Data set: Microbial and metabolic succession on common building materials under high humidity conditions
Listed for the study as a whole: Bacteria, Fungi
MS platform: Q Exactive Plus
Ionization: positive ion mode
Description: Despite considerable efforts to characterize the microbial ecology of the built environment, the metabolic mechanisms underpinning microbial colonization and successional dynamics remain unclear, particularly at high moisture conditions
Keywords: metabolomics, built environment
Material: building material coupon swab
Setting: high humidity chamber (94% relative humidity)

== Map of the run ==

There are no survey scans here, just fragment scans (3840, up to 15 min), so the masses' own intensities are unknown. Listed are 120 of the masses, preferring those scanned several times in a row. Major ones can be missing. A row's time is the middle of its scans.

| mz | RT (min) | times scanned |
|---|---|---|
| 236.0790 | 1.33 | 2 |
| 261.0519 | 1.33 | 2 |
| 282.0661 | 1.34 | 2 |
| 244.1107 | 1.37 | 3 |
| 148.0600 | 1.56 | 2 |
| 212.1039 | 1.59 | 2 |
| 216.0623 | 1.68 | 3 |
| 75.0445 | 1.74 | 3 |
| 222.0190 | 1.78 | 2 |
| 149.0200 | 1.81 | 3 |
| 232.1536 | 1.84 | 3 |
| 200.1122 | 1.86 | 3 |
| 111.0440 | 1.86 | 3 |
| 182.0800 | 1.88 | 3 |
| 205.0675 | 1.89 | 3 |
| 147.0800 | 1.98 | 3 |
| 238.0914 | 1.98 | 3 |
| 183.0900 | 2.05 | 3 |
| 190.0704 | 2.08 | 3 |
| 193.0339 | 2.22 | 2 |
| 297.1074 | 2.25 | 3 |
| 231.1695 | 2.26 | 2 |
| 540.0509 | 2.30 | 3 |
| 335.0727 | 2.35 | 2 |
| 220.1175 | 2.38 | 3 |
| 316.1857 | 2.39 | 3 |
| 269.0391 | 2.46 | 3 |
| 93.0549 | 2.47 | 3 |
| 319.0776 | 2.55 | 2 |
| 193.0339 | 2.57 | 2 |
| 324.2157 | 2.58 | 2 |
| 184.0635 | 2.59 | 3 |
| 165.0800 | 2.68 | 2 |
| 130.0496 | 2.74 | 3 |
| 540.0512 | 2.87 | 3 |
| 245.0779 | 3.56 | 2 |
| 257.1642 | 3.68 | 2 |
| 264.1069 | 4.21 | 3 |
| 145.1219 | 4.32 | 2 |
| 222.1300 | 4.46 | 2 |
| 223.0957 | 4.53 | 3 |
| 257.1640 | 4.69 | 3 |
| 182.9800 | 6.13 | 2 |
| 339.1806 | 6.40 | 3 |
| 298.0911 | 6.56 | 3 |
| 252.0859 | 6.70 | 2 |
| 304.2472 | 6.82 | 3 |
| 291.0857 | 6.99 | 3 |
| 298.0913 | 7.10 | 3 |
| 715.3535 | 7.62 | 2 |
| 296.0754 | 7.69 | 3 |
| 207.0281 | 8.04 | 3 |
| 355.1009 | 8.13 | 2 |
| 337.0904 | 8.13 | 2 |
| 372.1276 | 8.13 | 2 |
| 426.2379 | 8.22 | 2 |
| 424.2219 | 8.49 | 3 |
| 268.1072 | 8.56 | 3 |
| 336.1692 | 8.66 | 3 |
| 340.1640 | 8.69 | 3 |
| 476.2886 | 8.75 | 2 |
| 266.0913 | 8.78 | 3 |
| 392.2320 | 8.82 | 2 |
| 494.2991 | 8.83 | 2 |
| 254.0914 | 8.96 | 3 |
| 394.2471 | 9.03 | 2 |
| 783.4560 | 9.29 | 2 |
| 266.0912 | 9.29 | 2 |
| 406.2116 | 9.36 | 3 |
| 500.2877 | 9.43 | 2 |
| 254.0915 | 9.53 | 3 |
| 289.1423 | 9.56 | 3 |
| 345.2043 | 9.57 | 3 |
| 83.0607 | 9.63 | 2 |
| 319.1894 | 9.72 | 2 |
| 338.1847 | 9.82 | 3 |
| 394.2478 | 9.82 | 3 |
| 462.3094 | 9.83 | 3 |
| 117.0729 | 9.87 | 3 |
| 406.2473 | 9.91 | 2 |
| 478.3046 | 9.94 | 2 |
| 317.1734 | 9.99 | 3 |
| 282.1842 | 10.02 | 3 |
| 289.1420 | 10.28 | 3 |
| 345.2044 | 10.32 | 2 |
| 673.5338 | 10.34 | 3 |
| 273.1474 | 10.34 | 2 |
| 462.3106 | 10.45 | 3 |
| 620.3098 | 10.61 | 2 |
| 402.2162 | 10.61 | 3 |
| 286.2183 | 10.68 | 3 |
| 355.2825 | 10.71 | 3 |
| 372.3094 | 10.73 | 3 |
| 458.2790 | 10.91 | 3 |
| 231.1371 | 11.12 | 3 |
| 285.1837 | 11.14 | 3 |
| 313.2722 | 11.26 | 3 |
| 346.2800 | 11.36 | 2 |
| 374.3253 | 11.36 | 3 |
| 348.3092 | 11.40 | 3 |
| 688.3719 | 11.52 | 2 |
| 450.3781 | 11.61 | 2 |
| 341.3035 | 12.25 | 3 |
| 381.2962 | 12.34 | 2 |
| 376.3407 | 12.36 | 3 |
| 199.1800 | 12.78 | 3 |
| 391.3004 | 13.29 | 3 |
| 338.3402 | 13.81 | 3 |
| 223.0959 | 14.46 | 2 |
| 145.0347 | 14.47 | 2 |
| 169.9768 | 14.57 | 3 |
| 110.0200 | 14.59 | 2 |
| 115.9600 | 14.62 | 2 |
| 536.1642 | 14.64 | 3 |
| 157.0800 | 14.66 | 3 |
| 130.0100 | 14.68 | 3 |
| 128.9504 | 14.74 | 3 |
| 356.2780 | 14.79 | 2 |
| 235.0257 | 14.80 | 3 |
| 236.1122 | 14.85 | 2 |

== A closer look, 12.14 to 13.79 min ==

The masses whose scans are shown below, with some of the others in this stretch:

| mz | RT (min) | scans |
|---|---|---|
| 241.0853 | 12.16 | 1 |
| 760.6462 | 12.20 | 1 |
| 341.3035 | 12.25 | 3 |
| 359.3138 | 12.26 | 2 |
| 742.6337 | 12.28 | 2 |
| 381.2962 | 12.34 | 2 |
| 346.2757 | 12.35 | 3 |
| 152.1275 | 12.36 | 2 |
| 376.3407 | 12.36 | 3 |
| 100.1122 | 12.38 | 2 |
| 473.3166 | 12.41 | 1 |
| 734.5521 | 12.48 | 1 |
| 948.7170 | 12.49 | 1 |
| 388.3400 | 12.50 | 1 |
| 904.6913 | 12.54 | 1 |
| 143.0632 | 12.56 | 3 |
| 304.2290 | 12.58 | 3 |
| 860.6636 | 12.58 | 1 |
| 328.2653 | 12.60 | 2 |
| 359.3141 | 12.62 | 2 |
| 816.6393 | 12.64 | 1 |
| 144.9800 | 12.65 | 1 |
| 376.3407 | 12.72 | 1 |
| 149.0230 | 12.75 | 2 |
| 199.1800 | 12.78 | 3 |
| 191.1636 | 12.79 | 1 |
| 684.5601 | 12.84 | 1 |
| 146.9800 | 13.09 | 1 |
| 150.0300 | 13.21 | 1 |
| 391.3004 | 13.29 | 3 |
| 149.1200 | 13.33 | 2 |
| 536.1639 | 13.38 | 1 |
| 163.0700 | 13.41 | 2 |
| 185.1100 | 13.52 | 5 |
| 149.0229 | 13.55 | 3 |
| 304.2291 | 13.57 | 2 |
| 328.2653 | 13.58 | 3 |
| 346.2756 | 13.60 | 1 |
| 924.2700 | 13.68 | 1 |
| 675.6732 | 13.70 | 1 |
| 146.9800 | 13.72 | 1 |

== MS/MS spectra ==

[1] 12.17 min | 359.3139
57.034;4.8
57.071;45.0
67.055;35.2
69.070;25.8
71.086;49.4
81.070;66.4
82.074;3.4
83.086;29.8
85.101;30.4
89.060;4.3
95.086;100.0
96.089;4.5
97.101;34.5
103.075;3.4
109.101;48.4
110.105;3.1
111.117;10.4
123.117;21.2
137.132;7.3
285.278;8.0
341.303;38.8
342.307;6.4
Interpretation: [M+H]+ of MG 18:0, C21H42O4; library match, given at the level the spectrum supports.
Assigned peaks:
285.278 = C18H37O2+ (C3H6O2 lost)
137.132 = C10H17+
123.117 = C9H15+
111.117 = C8H15+
109.101 = C8H13+
103.075 = C5H11O2+
97.101 = C7H13+
95.086 = C7H11+
85.101 = C6H13+
83.086 = C6H11+
81.070 = C6H9+
71.086 = C5H11+
69.070 = C5H9+
67.055 = C5H7+
57.071 = C4H9+
57.034 = C3H5O+

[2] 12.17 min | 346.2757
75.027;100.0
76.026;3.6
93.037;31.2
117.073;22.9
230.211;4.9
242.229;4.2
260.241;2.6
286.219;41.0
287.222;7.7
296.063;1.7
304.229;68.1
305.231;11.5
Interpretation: Precursor loses C3H6 to 304.229. Ranked ion formulas (unconfirmed): C19H40NO2S+, score 0.12. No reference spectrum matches.

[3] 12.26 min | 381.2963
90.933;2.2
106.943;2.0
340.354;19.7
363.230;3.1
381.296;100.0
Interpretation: Elutes with scan 1, and together they fit one molecule, C21H42O4, as [M+H]+ there and [M+Na]+ here. That would make the ion C21H42NaO4+.

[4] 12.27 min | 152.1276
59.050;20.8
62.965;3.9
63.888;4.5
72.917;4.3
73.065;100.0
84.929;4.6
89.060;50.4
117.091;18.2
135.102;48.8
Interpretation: [M+NH4]+ of C6H14O3, probably 2-(2-Ethoxyethoxy)ethanol, CCOCCOCCO. (p = 0.81). Likely class: Organooxygen compounds.
Assigned peaks:
135.102 = C6H15O3+ (NH3 lost)
117.091 = C6H13O2+ (H2O + NH3 lost)
89.060 = C4H9O2+
73.065 = C4H9O+ (*CCOCC)
59.050 = C3H7O+
Chance of each structure for C6H14O3 [M+NH4]+:
2-(2-Ethoxyethoxy)ethanol, CCOCCOCCO: 0.81
something else: 0.19

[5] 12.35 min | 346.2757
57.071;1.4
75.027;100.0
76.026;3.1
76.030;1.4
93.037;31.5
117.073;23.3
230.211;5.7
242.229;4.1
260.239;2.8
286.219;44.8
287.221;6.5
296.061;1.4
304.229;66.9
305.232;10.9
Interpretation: Precursor loses C3H6 to 304.229. Ranked ion formulas (unconfirmed): C19H40NO2S+, score 0.12. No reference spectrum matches.

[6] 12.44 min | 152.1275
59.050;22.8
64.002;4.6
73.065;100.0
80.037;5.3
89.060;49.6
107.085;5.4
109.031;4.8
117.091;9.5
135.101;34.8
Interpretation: [M+NH4]+ of C6H14O3, probably 2-(2-Ethoxyethoxy)ethanol, CCOCCOCCO. (p = 0.81). Likely class: Organooxygen compounds.
Assigned peaks:
135.101 = C6H15O3+ (NH3 lost)
117.091 = C6H13O2+ (H2O + NH3 lost)
89.060 = C4H9O2+
73.065 = C4H9O+ (*CCOCC)
59.050 = C3H7O+
Chance of each structure for C6H14O3 [M+NH4]+:
2-(2-Ethoxyethoxy)ethanol, CCOCCOCCO: 0.81
something else: 0.19

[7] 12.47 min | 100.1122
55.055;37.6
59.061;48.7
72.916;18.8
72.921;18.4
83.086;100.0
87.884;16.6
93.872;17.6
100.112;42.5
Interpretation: Ion formula C6H14N+; adduct and structure open. (p = 1.00). Likely class: Organonitrogen compounds.
Assigned peaks:
100.112 = C6H14N+ precursor
83.086 = C6H11+ (NH3 lost)
55.055 = C4H7+ (C2H7N lost)

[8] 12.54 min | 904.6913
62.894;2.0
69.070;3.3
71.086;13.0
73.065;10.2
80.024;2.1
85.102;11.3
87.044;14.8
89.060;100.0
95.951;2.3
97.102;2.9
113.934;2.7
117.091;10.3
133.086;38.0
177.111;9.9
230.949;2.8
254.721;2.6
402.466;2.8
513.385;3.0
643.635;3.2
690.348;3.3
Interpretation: Likely formula C46H94O15 ([M+NH4]+, ion C46H98NO15+). (p = 0.93).
Assigned peaks:
177.111 = C8H17O4+
133.086 = C6H13O3+
117.091 = C6H13O2+
89.060 = C4H9O2+
87.044 = C4H7O2+
85.102 = C6H13+
73.065 = C4H9O+
71.086 = C5H11+
Chance of each structure for C46H94O15 [M+NH4]+:
CCCCCCCCCCCCCCCCCCOCCOCCOCCOCCOCCOCCOCCOCCOCCOCCOCCOCCOCCOCCO: 0.49
something else: 0.51

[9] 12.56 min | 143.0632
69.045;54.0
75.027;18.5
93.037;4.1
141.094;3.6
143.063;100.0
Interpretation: Likely formula C6H10N2S ([M+H]+, ion C6H11N2S+). A better scan would help confirm this. (p = 0.81).
Assigned peaks:
143.063 = C6H11N2S+ precursor
75.027 = C3H7S+ (C3H4N2 lost)
69.045 = C3H5N2+ (C3H6S lost)
Chance of each structure for C6H10N2S [M+H]+:
3-imidazol-1-ylpropane-1-thiol, SCCCn1ccnc1: 0.23
something else: 0.77

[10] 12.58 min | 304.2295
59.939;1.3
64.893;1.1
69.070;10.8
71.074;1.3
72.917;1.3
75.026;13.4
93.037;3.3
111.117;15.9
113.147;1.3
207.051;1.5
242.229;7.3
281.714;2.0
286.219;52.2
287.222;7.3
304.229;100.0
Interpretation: Ranked ion formulas (unconfirmed): C16H34NO2S+, score 0.52. The first would be C16H33NO2S as [M+H]+. If C16H34NO2S+: fragments: 286.219 C16H32NOS+, 111.117 C8H15+, 93.037 C3H9OS+, 75.026 C3H7S+, 69.070 C5H9+. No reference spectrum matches.

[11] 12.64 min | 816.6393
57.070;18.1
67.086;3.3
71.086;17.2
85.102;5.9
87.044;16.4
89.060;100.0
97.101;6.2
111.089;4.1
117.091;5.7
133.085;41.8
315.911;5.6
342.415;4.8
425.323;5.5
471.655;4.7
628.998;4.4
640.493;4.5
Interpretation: Likely formula C42H86O13 ([M+NH4]+, ion C42H90NO13+). (p = 0.95).
Assigned peaks:
133.085 = C6H13O3+
117.091 = C6H13O2+
97.101 = C7H13+
89.060 = C4H9O2+
87.044 = C4H7O2+
85.102 = C6H13+
71.086 = C5H11+
57.070 = C4H9+
Chance of each structure for C42H86O13 [M+NH4]+:
CCCCCCCCCCCCCCCCCCOCCOCCOCCOCCOCCOCCOCCOCCOCCOCCOCCOCCO: 0.49
something else: 0.51

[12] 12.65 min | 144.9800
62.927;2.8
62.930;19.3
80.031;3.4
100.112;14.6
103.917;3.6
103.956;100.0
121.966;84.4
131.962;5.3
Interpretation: Likely inorganic or metal-containing ion. (p = 0.80)

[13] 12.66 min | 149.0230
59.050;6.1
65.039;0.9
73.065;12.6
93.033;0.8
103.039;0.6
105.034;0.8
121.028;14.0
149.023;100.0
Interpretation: Ion formula C8H5O3+; adduct and structure open.

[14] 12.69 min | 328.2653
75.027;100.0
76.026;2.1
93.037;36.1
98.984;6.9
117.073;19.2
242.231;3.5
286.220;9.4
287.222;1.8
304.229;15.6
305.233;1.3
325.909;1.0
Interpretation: Ranked ion formulas (unconfirmed): C19H38NOS+, score 0.35. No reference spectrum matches.

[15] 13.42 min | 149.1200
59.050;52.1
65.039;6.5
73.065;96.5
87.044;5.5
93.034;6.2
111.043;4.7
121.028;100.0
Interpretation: No confident formula. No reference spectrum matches.

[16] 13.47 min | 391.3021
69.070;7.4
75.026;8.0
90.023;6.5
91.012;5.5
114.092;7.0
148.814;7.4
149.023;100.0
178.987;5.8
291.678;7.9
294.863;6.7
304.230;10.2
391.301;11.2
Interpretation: Small ions: 114.092 C6H12NO+, 69.070 C5H9+. No confident formula. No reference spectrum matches.

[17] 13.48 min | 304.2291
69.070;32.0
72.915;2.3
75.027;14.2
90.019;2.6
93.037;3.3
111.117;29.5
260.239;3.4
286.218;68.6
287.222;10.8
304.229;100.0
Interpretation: Precursor loses H2O to 286.218. Small ions: 111.117 C8H15+, 69.070 C5H9+. No confident formula. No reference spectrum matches.

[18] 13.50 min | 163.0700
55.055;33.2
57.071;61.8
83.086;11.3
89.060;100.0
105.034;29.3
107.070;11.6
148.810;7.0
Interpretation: Small ions: 107.070 C4H11O3+, 89.060 C4H9O2+. Commonly read as 89.060 (polyethylene glycol unit), though other structures fit. Ranked ion formulas (unconfirmed): C5H11N2O4+, score 0.32. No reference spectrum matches.

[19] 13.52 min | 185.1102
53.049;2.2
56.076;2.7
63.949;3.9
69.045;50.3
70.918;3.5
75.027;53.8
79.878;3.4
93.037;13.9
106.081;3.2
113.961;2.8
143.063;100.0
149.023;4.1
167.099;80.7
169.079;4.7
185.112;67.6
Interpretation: Precursor loses H2O to 167.099, C3H6 to 143.063. Small ions: 69.045 C3H5N2+. No confident formula. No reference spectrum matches.

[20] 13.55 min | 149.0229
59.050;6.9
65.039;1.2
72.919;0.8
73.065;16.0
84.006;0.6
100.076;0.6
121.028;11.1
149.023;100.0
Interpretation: Ion formula C8H5O3+; adduct and structure open.

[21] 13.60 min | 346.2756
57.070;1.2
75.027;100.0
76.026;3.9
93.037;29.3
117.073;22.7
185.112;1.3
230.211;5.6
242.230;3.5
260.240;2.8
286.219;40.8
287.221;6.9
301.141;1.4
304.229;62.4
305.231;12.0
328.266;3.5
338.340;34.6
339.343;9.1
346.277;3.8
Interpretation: Precursor loses C3H6 to 304.229. Ranked ion formulas (unconfirmed): C19H40NO2S+, score 0.19. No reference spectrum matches.

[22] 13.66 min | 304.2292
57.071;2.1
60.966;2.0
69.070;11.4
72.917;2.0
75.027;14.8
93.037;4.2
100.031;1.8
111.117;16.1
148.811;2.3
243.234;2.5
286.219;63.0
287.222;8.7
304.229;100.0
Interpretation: Precursor loses H2O to 286.219. Ranked ion formulas (unconfirmed): C16H34NO2S+, score 0.58. The first would be C16H33NO2S as [M+H]+. If C16H34NO2S+: peaks explained: 286.219 C16H32NOS+, 111.117 C8H15+, 93.037 C3H9OS+, 75.027 C3H7S+, 69.070 C5H9+. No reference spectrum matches.

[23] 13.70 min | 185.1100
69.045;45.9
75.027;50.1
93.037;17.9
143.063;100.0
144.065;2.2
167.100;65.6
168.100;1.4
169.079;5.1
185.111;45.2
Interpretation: Precursor loses H2O to 167.100, C3H6 to 143.063. Small ions: 69.045 C3H5N2+. No confident formula. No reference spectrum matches.

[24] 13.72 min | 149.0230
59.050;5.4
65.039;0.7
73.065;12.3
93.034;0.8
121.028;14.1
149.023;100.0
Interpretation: Ion formula C8H5O3+; adduct and structure open. Possibly formed in the source.

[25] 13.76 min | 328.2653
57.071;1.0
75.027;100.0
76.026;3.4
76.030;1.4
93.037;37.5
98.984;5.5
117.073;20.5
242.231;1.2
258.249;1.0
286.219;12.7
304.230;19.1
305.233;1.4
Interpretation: Precursor loses C3H6 to 286.219. Ranked ion formulas (unconfirmed): C19H38NOS+, score 0.49. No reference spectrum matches.

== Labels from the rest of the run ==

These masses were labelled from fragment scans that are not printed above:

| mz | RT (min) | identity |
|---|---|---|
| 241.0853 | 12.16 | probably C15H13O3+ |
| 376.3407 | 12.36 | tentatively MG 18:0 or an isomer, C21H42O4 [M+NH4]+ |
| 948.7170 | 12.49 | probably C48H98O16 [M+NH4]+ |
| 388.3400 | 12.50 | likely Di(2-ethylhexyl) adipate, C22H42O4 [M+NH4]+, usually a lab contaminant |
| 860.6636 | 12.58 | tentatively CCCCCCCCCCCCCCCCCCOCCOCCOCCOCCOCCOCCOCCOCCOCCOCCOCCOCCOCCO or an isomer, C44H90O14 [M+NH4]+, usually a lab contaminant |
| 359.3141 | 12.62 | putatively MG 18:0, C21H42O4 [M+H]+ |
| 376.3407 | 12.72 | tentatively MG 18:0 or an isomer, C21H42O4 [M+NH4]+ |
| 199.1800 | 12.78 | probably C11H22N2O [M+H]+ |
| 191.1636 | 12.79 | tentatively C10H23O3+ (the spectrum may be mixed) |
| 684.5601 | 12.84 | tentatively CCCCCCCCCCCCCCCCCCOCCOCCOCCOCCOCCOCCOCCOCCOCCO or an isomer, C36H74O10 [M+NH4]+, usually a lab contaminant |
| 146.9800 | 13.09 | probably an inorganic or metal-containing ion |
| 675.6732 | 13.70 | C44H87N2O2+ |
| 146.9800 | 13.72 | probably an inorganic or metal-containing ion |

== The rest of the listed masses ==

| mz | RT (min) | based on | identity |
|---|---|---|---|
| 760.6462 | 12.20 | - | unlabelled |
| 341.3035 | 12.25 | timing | probably [M+H-H2O]+ of the molecule that gives 359.3138 (putatively MG 18:0) |
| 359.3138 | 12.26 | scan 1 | putatively MG 18:0, C21H42O4 [M+H]+ |
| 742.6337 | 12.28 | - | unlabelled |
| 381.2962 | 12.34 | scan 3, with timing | probably [M+Na]+ of the molecule that gives 359.3138 (putatively MG 18:0) |
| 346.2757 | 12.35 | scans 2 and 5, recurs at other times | unlabelled (perhaps background, or a peak's tail) |
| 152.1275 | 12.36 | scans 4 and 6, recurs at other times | likely 2-(2-Ethoxyethoxy)ethanol, C6H14O3 [M+NH4]+, usually a lab contaminant (perhaps background, or a peak's tail) |
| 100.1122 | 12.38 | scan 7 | C6H14N+ |
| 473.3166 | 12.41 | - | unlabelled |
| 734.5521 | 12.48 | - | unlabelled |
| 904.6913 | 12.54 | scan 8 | probably C46H94O15 [M+NH4]+ |
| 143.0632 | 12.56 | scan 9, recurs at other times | probably C6H10N2S [M+H]+ (perhaps background, or a peak's tail) |
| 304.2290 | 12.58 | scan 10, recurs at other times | unlabelled (perhaps background, or a peak's tail) |
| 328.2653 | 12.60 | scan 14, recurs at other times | unlabelled (perhaps background, or a peak's tail) |
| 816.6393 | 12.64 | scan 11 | probably C42H86O13 [M+NH4]+ |
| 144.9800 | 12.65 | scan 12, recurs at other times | probably an inorganic or metal-containing ion (perhaps background, or a peak's tail) |
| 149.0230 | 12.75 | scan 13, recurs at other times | probably C8H5O3+ (perhaps background, or a peak's tail) |
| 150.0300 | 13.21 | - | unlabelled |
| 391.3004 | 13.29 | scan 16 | unlabelled |
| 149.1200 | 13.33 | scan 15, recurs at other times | unlabelled (perhaps background, or a peak's tail) |
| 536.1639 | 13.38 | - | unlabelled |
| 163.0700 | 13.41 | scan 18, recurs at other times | unlabelled (perhaps background, or a peak's tail) |
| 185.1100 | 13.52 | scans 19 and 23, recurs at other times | unlabelled (perhaps background, or a peak's tail) |
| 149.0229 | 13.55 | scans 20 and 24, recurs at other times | probably C8H5O3+ (perhaps background, or a peak's tail) |
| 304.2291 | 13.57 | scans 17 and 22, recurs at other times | unlabelled (perhaps background, or a peak's tail) |
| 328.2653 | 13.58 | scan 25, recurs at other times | unlabelled (perhaps background, or a peak's tail) |
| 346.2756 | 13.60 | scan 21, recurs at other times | unlabelled (perhaps background, or a peak's tail) |
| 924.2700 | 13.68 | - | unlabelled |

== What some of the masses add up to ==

- At 12.26 min, 3 masses probably come from one molecule, putatively MG 18:0 (C21H42O4): 359.3138 [M+H]+, 381.2962 [M+Na]+ and 341.3035 [M+H-H2O]+.